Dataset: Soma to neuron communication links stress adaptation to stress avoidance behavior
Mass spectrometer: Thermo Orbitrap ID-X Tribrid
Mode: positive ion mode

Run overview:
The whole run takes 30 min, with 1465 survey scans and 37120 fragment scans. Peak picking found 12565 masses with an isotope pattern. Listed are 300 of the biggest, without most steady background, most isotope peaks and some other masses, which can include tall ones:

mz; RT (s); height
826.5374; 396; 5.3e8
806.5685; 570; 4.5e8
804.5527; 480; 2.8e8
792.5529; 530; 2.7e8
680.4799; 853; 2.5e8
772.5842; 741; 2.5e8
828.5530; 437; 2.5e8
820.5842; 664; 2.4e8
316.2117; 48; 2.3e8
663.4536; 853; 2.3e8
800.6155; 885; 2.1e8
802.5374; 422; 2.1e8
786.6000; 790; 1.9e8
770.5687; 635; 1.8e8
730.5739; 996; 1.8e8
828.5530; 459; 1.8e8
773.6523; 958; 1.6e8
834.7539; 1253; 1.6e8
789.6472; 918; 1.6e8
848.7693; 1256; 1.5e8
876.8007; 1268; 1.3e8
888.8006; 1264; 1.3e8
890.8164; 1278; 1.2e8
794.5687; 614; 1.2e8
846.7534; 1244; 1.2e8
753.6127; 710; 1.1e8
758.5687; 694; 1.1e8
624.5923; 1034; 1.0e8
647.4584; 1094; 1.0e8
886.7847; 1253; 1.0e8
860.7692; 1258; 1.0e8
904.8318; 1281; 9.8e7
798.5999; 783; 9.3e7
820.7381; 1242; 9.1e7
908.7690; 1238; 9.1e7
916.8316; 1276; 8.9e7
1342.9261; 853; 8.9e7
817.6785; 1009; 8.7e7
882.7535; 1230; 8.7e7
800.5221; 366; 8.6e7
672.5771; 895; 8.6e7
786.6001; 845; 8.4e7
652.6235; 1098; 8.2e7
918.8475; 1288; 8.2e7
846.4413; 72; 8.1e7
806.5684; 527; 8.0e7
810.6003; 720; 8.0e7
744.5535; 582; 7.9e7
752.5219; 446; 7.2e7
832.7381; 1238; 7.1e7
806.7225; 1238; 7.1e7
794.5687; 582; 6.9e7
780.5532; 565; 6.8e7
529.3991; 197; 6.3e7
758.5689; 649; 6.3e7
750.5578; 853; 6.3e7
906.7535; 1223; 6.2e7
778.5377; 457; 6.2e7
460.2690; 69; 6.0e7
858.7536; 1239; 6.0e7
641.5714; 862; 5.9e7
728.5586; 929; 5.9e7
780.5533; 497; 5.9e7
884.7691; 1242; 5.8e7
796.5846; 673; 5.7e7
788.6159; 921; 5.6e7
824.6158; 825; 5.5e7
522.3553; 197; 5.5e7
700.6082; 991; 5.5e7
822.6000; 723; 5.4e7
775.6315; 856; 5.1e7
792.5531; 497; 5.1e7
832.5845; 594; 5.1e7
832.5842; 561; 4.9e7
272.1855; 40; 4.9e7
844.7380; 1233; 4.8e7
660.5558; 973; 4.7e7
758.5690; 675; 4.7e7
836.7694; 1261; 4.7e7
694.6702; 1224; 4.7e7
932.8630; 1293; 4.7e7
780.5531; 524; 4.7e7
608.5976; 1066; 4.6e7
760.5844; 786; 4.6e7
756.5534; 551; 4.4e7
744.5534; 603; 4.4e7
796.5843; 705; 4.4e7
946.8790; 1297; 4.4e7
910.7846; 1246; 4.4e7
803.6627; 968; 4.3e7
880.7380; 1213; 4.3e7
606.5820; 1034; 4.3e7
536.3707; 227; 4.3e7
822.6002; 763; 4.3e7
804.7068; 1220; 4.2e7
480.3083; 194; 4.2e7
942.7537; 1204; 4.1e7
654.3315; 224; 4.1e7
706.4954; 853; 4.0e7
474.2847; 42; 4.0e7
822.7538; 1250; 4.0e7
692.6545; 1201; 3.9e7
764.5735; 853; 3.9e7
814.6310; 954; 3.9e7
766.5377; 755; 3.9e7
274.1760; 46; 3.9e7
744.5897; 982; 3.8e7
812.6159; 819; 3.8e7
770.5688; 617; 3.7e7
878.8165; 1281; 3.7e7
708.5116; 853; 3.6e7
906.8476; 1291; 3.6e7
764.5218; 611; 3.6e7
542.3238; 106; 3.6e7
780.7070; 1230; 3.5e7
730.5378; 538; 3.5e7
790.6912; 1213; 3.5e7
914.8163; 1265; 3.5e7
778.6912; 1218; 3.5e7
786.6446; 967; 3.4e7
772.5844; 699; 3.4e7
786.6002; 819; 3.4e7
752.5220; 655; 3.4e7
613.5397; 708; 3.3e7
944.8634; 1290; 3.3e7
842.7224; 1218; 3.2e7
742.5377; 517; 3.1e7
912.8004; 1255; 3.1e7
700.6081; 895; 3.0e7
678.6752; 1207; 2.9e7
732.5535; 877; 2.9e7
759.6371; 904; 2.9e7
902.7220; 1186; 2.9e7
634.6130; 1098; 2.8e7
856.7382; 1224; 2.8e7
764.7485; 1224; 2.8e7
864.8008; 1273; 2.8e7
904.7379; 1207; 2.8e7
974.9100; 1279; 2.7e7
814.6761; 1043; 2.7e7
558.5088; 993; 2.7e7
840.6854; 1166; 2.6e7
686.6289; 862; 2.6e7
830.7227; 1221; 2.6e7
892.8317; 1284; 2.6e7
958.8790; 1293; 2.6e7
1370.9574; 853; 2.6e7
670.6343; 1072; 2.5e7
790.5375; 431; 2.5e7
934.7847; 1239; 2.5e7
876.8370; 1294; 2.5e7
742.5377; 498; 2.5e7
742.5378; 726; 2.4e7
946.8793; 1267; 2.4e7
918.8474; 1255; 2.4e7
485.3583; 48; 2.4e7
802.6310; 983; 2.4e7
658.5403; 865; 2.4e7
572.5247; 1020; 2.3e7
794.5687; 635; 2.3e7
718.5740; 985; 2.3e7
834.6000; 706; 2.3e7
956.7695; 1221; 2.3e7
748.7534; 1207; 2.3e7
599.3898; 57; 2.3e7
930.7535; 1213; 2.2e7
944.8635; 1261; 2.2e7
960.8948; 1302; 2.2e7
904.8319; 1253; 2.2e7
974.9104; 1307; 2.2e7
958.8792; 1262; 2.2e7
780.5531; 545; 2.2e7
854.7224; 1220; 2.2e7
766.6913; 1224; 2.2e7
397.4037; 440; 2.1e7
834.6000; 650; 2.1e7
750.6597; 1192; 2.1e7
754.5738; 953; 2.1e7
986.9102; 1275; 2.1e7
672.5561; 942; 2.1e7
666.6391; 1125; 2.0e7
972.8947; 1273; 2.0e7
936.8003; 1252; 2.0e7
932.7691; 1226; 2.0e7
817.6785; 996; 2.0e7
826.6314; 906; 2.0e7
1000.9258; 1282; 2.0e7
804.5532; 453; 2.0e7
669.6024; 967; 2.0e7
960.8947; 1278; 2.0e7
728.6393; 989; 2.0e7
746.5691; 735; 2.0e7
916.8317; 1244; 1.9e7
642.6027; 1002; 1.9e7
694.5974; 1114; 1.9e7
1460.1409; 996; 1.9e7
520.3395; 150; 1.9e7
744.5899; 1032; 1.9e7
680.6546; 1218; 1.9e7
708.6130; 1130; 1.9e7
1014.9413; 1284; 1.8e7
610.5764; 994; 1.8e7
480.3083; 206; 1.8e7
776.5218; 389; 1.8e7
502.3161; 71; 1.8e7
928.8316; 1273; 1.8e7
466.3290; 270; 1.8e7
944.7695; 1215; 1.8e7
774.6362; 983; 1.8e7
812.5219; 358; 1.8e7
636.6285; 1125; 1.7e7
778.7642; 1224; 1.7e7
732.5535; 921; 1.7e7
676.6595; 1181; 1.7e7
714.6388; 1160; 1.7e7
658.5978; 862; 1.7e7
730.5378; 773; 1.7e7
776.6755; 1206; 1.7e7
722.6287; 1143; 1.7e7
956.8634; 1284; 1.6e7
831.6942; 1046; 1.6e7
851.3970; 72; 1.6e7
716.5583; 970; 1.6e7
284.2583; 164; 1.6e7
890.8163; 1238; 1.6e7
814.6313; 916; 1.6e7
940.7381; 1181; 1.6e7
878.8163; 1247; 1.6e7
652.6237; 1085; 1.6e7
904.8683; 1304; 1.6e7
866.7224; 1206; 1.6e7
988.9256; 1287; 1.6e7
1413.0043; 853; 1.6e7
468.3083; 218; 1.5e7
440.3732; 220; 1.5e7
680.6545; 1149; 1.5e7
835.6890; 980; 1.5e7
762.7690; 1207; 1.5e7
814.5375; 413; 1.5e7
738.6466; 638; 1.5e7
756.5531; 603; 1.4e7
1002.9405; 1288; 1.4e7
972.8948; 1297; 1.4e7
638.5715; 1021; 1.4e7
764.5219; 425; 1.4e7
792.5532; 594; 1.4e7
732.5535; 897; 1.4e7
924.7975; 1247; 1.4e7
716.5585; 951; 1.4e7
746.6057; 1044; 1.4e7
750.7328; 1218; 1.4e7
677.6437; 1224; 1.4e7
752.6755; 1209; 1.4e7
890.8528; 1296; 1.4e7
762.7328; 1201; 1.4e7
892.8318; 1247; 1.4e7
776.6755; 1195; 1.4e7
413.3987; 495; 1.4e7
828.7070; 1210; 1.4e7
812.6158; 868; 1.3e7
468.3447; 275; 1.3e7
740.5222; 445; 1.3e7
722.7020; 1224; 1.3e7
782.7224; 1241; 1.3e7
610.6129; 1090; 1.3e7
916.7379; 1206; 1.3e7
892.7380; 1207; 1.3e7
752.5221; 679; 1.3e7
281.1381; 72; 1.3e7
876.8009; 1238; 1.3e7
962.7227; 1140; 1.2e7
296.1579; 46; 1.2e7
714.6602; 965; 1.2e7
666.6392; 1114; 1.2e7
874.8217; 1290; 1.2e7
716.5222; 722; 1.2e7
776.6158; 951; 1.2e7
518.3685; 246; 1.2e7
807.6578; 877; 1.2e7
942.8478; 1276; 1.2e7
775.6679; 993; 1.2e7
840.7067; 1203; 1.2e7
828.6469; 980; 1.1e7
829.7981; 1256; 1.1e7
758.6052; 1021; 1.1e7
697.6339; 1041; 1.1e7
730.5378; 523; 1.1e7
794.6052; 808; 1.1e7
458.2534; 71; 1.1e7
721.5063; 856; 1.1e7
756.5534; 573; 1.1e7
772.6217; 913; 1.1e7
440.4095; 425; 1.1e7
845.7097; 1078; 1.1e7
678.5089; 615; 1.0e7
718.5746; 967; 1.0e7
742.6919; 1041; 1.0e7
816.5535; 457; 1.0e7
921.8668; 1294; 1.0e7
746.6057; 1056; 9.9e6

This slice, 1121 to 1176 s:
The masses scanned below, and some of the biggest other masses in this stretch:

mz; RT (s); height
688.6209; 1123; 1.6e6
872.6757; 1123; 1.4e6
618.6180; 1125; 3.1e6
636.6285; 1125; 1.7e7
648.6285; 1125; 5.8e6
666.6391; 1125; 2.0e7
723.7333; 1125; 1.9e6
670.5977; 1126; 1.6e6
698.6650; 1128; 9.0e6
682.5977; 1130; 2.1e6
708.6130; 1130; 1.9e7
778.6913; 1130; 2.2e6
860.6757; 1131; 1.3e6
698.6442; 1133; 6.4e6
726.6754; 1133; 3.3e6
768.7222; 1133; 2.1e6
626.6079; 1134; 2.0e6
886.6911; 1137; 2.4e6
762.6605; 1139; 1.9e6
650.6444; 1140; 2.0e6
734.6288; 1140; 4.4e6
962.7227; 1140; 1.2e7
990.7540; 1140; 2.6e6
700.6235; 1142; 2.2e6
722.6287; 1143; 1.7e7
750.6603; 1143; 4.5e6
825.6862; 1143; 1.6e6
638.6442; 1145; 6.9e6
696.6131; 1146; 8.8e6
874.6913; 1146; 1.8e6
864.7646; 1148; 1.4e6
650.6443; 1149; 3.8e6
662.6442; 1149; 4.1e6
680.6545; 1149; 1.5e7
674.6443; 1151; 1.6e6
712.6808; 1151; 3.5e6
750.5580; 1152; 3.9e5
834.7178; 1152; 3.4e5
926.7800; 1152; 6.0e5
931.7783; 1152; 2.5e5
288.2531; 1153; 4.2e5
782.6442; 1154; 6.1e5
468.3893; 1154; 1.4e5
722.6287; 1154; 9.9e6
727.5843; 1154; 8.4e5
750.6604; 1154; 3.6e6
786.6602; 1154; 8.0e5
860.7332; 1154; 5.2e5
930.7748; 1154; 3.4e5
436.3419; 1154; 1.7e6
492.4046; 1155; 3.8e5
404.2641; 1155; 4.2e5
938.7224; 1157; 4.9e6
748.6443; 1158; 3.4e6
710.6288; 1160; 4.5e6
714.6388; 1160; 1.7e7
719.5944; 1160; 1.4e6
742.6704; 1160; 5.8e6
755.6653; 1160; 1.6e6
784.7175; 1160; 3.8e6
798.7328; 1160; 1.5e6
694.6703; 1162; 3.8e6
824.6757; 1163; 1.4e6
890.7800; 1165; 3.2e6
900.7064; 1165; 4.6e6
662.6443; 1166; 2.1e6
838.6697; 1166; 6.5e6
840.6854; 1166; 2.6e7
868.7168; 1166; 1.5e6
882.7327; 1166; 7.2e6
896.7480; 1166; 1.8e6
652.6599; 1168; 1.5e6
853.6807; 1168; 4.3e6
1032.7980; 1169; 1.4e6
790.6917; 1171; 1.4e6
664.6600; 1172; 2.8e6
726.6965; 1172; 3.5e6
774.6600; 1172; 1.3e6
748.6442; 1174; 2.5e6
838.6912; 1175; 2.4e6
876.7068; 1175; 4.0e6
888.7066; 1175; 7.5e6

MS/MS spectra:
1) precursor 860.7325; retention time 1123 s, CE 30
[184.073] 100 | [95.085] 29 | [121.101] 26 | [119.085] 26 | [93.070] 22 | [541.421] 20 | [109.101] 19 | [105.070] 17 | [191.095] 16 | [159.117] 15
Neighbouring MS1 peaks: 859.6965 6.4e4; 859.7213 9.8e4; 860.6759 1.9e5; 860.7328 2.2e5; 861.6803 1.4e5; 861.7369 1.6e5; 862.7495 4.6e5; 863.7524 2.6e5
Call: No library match. No confident formula. Small ions: 159.117 C12H15+, 121.101 C9H13+, 119.085 C9H11+, 109.101 C8H13+, 105.070 C8H9+, 95.085 C7H11+, 93.070 C7H9+.

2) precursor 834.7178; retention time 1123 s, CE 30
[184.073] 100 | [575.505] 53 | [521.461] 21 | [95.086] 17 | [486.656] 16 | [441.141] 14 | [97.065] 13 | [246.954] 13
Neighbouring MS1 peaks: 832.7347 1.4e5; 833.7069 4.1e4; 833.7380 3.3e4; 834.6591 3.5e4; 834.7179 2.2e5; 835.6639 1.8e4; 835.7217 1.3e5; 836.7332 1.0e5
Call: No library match. No confident formula. Small ions: 97.065 C6H9O+, 95.086 C7H11+.

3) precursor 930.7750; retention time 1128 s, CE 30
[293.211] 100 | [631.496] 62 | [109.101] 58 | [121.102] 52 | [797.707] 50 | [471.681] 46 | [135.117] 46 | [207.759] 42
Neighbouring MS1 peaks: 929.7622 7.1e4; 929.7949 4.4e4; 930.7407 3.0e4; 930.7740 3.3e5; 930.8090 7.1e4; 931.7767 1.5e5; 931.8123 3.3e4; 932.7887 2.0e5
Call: Ion formula probably C57H104NO8+. (p = 0.63).
Fragment ions:
  109.101 C8H13+
  135.117 C10H15+
  293.211 C18H29O3+

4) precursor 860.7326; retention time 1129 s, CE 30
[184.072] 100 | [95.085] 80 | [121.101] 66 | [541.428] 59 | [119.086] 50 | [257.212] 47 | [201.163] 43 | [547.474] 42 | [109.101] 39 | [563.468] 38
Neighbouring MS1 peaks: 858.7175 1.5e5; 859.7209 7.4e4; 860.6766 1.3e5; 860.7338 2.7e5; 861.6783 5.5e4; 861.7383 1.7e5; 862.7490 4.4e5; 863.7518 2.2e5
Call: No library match. No confident formula. Small ions: 119.086 C9H11+, 109.101 C8H13+, 95.085 C7H11+.

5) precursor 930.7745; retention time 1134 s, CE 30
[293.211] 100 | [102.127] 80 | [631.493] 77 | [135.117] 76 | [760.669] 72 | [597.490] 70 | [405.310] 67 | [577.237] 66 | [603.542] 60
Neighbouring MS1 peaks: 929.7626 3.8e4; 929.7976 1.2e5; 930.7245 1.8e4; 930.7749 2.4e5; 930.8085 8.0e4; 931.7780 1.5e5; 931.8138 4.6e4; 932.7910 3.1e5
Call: Ion formula probably C57H104NO8+. This spectrum alone may not be enough to confirm it. (p = 0.80).
Fragment ions:
  135.117 C10H15+
  293.211 C18H29O3+
  631.493 C39H67O6+

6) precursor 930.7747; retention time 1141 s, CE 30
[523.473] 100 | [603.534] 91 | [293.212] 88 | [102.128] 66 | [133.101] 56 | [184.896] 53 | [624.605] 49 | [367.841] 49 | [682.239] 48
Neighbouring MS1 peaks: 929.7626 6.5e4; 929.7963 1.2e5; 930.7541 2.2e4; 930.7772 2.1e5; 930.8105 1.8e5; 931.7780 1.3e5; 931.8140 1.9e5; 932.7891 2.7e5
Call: A weak lead: HexCer 51:4;O3, C57H105NO9, [M+H-H2O]+. A better scan would help confirm this. (p = 0.67) The spectrum may be mixed.
Fragment ions:
  102.128 C6H16N+
  133.101 C10H13+
  523.473 C36H61NO+•
  603.534 C39H71O4+
  624.605 C43H78NO+

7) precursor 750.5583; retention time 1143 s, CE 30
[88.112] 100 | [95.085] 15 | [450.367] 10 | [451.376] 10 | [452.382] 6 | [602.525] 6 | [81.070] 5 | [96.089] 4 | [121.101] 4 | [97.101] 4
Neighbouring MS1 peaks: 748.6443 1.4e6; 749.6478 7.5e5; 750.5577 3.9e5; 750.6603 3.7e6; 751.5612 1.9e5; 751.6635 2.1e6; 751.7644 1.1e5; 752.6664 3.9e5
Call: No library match. No confident formula. Small ions: 95.085 C7H11+, 88.112 C5H14N+, 81.070 C6H9+. The spectrum may be mixed.

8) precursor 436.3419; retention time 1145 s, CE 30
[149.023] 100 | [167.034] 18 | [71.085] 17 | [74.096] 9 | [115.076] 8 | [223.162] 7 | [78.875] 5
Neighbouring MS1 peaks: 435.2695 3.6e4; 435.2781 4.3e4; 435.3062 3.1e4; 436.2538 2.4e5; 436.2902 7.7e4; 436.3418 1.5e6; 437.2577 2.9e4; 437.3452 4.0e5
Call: C26H46NO4+; most likely C26H42O4 as [M+NH4]+. No structure assigned. (p = 0.94). Likely class: Benzene and substituted derivatives.
Fragment ions:
  71.085 C5H11+
  115.076 C6H11O2+
  149.023 C8H5O3+
  167.034 C8H7O4+

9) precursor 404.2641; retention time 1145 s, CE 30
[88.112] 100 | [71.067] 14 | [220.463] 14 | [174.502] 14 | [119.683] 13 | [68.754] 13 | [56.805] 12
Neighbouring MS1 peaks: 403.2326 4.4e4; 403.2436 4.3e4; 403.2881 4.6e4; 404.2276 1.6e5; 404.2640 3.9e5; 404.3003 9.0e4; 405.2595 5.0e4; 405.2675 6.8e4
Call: Ion formula probably C20H38NO7+. Another ion of the same compound would help confirm this. (p = 0.72).
Fragment ions:
  88.112 C5H14N+

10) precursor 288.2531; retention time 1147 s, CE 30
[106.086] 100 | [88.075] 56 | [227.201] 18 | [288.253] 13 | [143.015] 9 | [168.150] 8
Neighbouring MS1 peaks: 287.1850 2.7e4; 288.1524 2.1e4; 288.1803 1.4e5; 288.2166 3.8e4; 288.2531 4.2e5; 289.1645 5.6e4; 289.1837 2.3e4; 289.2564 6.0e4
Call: [M+H]+ of C16H33NO3: Lauryl diethanolamide, CCCCCCCCCCCC(=O)N(CCO)CCO, or an isomer much like it. (p = 0.99). Likely class: Fatty Acyls.
Structure candidates for C16H33NO3 [M+H]+, most likely first:
  Lauryl diethanolamide, CCCCCCCCCCCC(=O)N(CCO)CCO (16%)
  something else (84%)
Fragment ions:
  88.075 C4H10NO+
  106.086 C4H12NO2+
  227.201 C14H27O2+ (loss of C2H7NO)
  288.253 precursor

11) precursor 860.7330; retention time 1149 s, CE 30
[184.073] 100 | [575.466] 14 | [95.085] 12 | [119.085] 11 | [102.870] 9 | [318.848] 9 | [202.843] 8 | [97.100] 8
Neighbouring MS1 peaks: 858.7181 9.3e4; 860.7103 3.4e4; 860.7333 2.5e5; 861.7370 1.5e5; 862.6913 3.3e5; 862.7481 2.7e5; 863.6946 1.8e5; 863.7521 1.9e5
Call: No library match. No confident formula. Small ions: 119.085 C9H11+, 95.085 C7H11+.

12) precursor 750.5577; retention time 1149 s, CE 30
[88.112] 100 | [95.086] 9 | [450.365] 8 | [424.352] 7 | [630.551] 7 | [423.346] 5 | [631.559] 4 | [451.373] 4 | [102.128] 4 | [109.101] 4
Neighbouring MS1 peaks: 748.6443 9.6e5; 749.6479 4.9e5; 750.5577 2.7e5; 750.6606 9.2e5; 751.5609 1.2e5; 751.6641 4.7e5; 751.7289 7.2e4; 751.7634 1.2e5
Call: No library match. No confident formula. Small ions: 95.086 C7H11+, 88.112 C5H14N+. The spectrum may be mixed.

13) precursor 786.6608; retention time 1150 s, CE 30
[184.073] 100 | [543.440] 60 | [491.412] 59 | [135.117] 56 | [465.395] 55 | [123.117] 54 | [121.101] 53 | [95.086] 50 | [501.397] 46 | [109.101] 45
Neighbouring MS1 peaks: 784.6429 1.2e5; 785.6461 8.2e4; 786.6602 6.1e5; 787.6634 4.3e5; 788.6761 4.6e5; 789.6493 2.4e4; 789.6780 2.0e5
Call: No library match. No confident formula. Small ions: 135.117 C10H15+, 123.117 C9H15+, 121.101 C9H13+, 109.101 C8H13+, 95.086 C7H11+.

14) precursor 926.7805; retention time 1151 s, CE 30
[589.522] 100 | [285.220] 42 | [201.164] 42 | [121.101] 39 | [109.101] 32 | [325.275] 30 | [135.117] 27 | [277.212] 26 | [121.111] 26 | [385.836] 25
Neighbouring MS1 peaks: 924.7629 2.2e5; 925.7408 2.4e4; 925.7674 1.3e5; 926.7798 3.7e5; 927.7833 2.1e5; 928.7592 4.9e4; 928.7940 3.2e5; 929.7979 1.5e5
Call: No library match. No confident formula. Small ions: 121.101 C9H13+, 109.101 C8H13+.

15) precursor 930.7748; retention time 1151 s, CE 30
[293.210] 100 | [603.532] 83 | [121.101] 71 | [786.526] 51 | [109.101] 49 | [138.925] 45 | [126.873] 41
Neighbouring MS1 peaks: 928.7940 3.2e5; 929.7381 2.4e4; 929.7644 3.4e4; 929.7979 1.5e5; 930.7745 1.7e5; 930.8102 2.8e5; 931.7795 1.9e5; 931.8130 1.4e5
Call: A weak lead: HexCer 51:4;O3, C57H105NO9, [M+H-H2O]+. A better scan would help confirm this. (p = 0.67) The spectrum may be mixed.
Fragment ions:
  109.101 C8H13+
  121.101 C9H13+
  293.210 C18H29O3+
  603.532 C39H71O4+

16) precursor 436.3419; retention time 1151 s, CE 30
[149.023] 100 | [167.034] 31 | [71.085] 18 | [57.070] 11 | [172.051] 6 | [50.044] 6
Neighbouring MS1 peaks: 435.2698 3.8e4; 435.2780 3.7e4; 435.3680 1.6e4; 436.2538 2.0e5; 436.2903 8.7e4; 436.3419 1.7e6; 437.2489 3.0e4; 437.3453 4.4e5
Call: C26H46NO4+; most likely C26H42O4 as [M+NH4]+. No structure assigned. (p = 0.93).
Structure candidates for C26H42O4 [M+NH4]+, most likely first:
  Dinonyl phthalate, CCCCCCCCCOC(=O)c1ccccc1C(=O)OCCCCCCCCC (11%)
  Octyl decyl phthalate, CCCCCCCCCCOC(=O)c1ccccc1C(=O)OCCCCCCCC (5%)
  1-O-heptyl 2-O-undecyl benzene-1,2-dicarboxylate, CCCCCCCCCCCOC(=O)c1ccccc1C(=O)OCCCCCCC (4%)
  bis(2-ethylheptyl) benzene-1,2-dicarboxylate, CCCCCC(CC)COC(=O)c1ccccc1C(=O)OCC(CC)CCCCC (3%)
  something else (77%)
Fragment ions:
  57.070 C4H9+
  71.085 C5H11+
  149.023 C8H5O3+
  167.034 C8H7O4+

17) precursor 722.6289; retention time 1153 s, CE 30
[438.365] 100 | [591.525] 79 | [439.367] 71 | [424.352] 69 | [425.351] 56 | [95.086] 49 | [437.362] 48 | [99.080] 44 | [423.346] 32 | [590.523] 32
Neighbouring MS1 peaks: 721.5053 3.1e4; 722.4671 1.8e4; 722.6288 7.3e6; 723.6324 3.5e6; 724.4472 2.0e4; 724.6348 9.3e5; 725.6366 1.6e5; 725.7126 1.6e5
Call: Ion formula probably C44H84NO6+.

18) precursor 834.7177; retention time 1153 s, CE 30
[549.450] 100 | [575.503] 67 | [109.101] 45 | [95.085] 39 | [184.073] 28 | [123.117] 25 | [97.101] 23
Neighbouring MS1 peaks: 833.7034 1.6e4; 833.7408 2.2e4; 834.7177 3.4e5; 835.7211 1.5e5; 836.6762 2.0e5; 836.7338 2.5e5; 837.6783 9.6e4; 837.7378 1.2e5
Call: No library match. No confident formula. Small ions: 123.117 C9H15+, 109.101 C8H13+, 97.101 C7H13+, 95.085 C7H11+.

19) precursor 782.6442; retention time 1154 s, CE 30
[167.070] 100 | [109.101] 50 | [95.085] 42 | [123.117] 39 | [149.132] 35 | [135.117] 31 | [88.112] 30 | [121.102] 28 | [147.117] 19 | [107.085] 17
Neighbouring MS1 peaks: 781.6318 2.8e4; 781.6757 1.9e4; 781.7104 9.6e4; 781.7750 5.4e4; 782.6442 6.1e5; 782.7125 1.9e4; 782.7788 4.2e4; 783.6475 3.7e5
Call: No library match. No confident formula. Small ions: 167.070 C9H11O3+, 149.132 C11H17+, 135.117 C10H15+, 123.117 C9H15+, 109.101 C8H13+, 107.085 C8H11+, 95.085 C7H11+, 88.112 C5H14N+.

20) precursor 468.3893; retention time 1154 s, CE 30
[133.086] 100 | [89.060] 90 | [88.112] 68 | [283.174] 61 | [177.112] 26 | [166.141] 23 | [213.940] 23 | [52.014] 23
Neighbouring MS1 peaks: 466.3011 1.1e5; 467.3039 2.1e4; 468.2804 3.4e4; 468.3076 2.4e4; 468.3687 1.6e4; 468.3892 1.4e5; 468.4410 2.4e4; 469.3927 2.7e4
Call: Ion formula probably C24H54NO7+. (p = 0.77).
Fragment ions:
  283.174 C12H27O7+

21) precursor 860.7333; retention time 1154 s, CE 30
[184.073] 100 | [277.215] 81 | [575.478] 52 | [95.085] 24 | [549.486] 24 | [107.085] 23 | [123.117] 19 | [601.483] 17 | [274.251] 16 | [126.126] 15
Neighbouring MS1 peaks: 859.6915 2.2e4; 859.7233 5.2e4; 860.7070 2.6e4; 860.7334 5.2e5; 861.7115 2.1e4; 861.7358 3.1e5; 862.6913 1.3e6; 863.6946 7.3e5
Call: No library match. No confident formula. Small ions: 123.117 C9H15+, 107.085 C8H11+, 95.085 C7H11+.

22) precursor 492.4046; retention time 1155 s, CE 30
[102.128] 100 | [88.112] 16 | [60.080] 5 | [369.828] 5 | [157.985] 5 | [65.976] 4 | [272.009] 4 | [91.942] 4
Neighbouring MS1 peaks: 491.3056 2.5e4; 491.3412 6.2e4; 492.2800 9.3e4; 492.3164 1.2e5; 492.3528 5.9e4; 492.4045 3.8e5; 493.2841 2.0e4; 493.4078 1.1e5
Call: Ion formula probably C30H54NO4+. A better scan would help confirm this. (p = 0.71).
Fragment ions:
  60.080 C3H10N+
  88.112 C5H14N+
  102.128 C6H16N+

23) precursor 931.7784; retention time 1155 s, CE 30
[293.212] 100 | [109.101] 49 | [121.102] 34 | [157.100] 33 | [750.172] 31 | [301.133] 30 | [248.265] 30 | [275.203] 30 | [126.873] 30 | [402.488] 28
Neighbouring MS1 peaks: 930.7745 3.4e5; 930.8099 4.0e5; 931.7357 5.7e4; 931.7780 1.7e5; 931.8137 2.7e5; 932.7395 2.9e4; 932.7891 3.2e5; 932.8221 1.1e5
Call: Ion formula probably C57H104NO8+. The selected precursor is its M+1 isotope peak. The spectrum may be mixed.

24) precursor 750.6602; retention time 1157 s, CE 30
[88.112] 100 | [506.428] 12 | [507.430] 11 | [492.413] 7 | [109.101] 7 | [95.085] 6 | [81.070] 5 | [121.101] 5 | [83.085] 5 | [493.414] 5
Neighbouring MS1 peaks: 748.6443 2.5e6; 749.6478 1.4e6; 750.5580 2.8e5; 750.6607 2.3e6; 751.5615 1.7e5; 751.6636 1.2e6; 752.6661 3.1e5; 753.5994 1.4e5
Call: Ion formula probably C46H88NO6+. A better scan would help confirm this. (p = 0.69).
Fragment ions:
  81.070 C6H9+
  83.085 C6H11+
  95.085 C7H11+
  109.101 C8H13+
  121.101 C9H13+

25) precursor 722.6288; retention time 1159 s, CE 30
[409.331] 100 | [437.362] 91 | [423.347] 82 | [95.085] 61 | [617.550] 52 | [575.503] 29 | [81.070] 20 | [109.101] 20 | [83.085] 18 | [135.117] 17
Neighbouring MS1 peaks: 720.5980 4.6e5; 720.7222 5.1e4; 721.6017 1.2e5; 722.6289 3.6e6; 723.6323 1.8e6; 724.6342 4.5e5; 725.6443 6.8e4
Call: Lipid: TG 41:2 (C44H80O6, [M+NH4]+).
Fragment ions:
  81.070 C6H9+
  83.085 C6H11+
  95.085 C7H11+
  109.101 C8H13+
  135.117 C10H15+
  409.331 C25H45O4+
  423.347 C26H47O4+
  437.362 C27H49O4+
  575.503 C37H67O4+
  617.550 C40H73O4+

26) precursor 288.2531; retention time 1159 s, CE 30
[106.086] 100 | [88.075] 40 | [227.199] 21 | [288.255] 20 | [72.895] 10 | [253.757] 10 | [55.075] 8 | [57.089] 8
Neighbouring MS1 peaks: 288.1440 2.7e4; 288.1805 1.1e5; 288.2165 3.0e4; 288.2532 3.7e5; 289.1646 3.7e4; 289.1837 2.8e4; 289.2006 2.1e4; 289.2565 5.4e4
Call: [M+H]+ of C16H33NO3: Lauryl diethanolamide, CCCCCCCCCCCC(=O)N(CCO)CCO, or an isomer much like it. (p = 0.97).
Structure candidates for C16H33NO3 [M+H]+, most likely first:
  Lauryl diethanolamide, CCCCCCCCCCCC(=O)N(CCO)CCO (16%)
  something else (84%)
Fragment ions:
  88.075 C4H10NO+
  106.086 C4H12NO2+
  227.199 C14H27O2+ (loss of C2H7NO)
  288.255 precursor

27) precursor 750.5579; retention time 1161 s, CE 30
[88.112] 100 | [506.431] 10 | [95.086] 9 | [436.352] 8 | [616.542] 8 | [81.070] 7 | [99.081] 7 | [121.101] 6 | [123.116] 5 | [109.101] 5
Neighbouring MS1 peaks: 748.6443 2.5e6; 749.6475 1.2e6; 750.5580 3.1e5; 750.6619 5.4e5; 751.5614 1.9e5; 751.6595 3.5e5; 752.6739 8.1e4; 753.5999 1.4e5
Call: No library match. No confident formula. Small ions: 123.116 C9H15+, 121.101 C9H13+, 109.101 C8H13+, 99.081 C6H11O+, 95.086 C7H11+, 88.112 C5H14N+, 81.070 C6H9+. The spectrum may be mixed.

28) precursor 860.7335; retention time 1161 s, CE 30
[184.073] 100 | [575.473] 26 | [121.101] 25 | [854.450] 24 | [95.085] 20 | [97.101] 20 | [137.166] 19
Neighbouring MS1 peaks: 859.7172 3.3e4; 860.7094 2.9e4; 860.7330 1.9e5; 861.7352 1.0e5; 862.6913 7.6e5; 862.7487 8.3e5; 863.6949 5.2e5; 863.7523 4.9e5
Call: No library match. No confident formula. Small ions: 121.101 C9H13+, 97.101 C7H13+, 95.085 C7H11+.

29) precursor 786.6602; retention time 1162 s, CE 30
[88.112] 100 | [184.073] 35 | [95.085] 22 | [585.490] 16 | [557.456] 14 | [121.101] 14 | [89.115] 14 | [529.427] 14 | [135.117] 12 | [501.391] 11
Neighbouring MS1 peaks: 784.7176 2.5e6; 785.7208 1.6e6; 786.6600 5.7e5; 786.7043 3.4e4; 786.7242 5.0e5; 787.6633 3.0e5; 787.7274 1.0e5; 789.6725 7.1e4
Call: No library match. No confident formula. Small ions: 121.101 C9H13+, 95.085 C7H11+, 88.112 C5H14N+.

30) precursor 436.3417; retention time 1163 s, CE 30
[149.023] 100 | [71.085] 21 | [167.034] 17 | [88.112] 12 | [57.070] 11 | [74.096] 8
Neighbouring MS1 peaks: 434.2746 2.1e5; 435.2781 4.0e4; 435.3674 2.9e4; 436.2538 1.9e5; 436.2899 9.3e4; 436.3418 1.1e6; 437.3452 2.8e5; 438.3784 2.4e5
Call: C26H46NO4+; most likely C26H42O4 as [M+NH4]+. No structure assigned. (p = 0.92).
Structure candidates for C26H42O4 [M+NH4]+, most likely first:
  Dinonyl phthalate, CCCCCCCCCOC(=O)c1ccccc1C(=O)OCCCCCCCCC (11%)
  Octyl decyl phthalate, CCCCCCCCCCOC(=O)c1ccccc1C(=O)OCCCCCCCC (5%)
  1-O-heptyl 2-O-undecyl benzene-1,2-dicarboxylate, CCCCCCCCCCCOC(=O)c1ccccc1C(=O)OCCCCCCC (4%)
  bis(2-ethylheptyl) benzene-1,2-dicarboxylate, CCCCCC(CC)COC(=O)c1ccccc1C(=O)OCC(CC)CCCCC (3%)
  something else (77%)
Fragment ions:
  57.070 C4H9+
  71.085 C5H11+
  149.023 C8H5O3+
  167.034 C8H7O4+

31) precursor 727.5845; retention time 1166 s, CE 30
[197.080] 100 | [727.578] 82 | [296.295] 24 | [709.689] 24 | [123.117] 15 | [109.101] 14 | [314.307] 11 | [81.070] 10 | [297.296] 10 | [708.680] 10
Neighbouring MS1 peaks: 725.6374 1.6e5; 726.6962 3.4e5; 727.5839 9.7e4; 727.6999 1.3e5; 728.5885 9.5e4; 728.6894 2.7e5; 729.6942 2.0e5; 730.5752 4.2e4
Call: Appears at about the same time as scan 25, and together they fit one molecule, C44H80O6, as [M+NH4]+ there and [M+Na]+ here. From this scan alone: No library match. No confident formula. Small ions: 123.117 C9H15+, 109.101 C8H13+, 81.070 C6H9+. The spectrum may be mixed.

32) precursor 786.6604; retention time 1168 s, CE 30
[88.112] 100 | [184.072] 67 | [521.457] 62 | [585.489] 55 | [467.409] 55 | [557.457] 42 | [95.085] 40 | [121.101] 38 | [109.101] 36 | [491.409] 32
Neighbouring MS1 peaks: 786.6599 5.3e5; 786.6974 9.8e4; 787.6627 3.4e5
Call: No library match. No confident formula. Small ions: 121.101 C9H13+, 109.101 C8H13+, 95.085 C7H11+, 88.112 C5H14N+.

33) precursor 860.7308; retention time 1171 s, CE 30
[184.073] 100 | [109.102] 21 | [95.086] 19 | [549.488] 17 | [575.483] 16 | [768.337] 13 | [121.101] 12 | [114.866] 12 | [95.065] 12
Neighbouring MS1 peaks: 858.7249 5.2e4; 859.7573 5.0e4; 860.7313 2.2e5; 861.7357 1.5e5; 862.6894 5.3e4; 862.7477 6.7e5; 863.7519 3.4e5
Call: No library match. No confident formula. Small ions: 121.101 C9H13+, 95.086 C7H11+.

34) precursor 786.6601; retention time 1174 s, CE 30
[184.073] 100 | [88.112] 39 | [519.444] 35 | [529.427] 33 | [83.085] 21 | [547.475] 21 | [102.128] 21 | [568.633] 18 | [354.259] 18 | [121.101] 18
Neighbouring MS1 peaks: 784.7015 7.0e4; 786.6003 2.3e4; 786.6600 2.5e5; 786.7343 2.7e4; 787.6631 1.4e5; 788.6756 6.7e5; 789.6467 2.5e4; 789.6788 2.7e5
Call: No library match. No confident formula. Small ions: 88.112 C5H14N+, 83.085 C6H11+.

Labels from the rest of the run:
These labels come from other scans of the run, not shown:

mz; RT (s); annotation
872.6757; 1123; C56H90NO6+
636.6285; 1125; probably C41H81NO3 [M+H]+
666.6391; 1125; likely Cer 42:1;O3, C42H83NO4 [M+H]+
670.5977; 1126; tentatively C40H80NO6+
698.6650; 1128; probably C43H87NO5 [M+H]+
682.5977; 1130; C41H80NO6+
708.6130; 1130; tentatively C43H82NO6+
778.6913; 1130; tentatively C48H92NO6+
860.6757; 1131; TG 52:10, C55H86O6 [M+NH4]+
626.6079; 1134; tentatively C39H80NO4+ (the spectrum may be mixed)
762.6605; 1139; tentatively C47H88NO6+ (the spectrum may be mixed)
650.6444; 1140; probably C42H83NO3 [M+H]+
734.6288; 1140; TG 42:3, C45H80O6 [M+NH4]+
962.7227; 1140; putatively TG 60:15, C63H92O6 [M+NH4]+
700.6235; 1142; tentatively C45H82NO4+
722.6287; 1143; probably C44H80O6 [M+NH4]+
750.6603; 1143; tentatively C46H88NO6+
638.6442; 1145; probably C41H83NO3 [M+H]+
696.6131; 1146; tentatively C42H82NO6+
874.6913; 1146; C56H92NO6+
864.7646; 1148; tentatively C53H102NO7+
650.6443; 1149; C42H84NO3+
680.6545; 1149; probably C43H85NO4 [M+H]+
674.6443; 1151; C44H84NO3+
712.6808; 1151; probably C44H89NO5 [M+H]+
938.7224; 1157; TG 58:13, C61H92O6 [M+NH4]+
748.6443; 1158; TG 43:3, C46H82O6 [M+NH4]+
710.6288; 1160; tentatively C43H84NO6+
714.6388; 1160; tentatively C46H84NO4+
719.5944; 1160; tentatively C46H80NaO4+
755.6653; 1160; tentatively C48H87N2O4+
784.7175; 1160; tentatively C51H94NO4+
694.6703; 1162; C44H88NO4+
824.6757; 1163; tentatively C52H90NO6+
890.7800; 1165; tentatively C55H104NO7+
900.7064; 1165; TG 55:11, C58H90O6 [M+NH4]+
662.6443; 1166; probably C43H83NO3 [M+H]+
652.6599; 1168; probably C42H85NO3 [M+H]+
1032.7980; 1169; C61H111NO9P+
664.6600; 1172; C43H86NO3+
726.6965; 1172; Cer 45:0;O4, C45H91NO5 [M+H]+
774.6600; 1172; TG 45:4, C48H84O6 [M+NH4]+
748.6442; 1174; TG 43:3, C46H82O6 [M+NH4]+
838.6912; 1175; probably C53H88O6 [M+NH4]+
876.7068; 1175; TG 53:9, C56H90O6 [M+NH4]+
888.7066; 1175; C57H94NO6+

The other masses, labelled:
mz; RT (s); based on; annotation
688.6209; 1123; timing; probably [M+Na]+ of the molecule that gives 666.6391 (likely Cer 42:1;O3)
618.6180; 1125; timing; probably [M+H-H2O]+ of the molecule that gives 636.6285 (C41H81NO3)
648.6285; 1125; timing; probably [M+H-H2O]+ of the molecule that gives 666.6391 (likely Cer 42:1;O3)
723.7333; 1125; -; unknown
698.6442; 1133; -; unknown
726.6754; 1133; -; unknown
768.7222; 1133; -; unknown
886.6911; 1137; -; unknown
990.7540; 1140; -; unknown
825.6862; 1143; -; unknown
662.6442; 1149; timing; probably [M+H-H2O]+ of the molecule that gives 680.6545 (C43H85NO4)
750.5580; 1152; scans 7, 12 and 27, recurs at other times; unknown (perhaps background, or a peak's tail)
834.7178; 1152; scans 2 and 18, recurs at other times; unknown (perhaps background, or a peak's tail)
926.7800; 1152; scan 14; unknown
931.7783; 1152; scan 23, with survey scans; probably an isotope peak of 930.7748
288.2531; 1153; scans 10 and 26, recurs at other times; Lauryl diethanolamide or an isomer, C16H33NO3 [M+H]+, usually a lab contaminant (perhaps background, or a peak's tail)
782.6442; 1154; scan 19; unknown
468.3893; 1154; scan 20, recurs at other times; tentatively C24H54NO7+ (perhaps background, or a peak's tail)
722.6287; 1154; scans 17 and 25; TG 41:2, C44H80O6 [M+NH4]+
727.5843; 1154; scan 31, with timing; probably [M+Na]+ of the molecule that gives 722.6287 (TG 41:2)
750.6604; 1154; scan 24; tentatively C46H88NO6+
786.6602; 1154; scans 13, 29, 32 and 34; unknown
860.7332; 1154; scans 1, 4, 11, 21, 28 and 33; unknown
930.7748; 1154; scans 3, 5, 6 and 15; tentatively HexCer 51:4;O3, C57H105NO9 [M+H-H2O]+ (the spectrum may be mixed)
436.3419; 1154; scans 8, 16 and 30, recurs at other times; probably C26H42O4 [M+NH4]+ (perhaps background, or a peak's tail)
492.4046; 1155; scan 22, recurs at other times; tentatively C30H54NO4+ (perhaps background, or a peak's tail)
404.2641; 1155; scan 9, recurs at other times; tentatively C20H38NO7+ (perhaps background, or a peak's tail)
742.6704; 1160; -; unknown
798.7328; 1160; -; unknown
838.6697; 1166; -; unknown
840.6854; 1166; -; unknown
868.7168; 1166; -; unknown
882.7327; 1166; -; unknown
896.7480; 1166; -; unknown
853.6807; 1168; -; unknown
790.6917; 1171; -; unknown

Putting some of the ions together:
- At 1125 s, 3 masses probably come from one molecule, likely Cer 42:1;O3 (C42H83NO4): 666.6391 [M+H]+, 688.6209 [M+Na]+ and 648.6285 [M+H-H2O]+.
- At 1125 s, 2 masses probably come from one molecule, C41H81NO3: 636.6285 [M+H]+ and 618.6180 [M+H-H2O]+.
- At 1149 s, 2 masses probably come from one molecule, C43H85NO4: 680.6545 [M+H]+ and 662.6442 [M+H-H2O]+.
- At 1154 s, 2 masses probably come from one molecule, TG 41:2 (C44H80O6): 722.6287 [M+NH4]+ and 727.5843 [M+Na]+.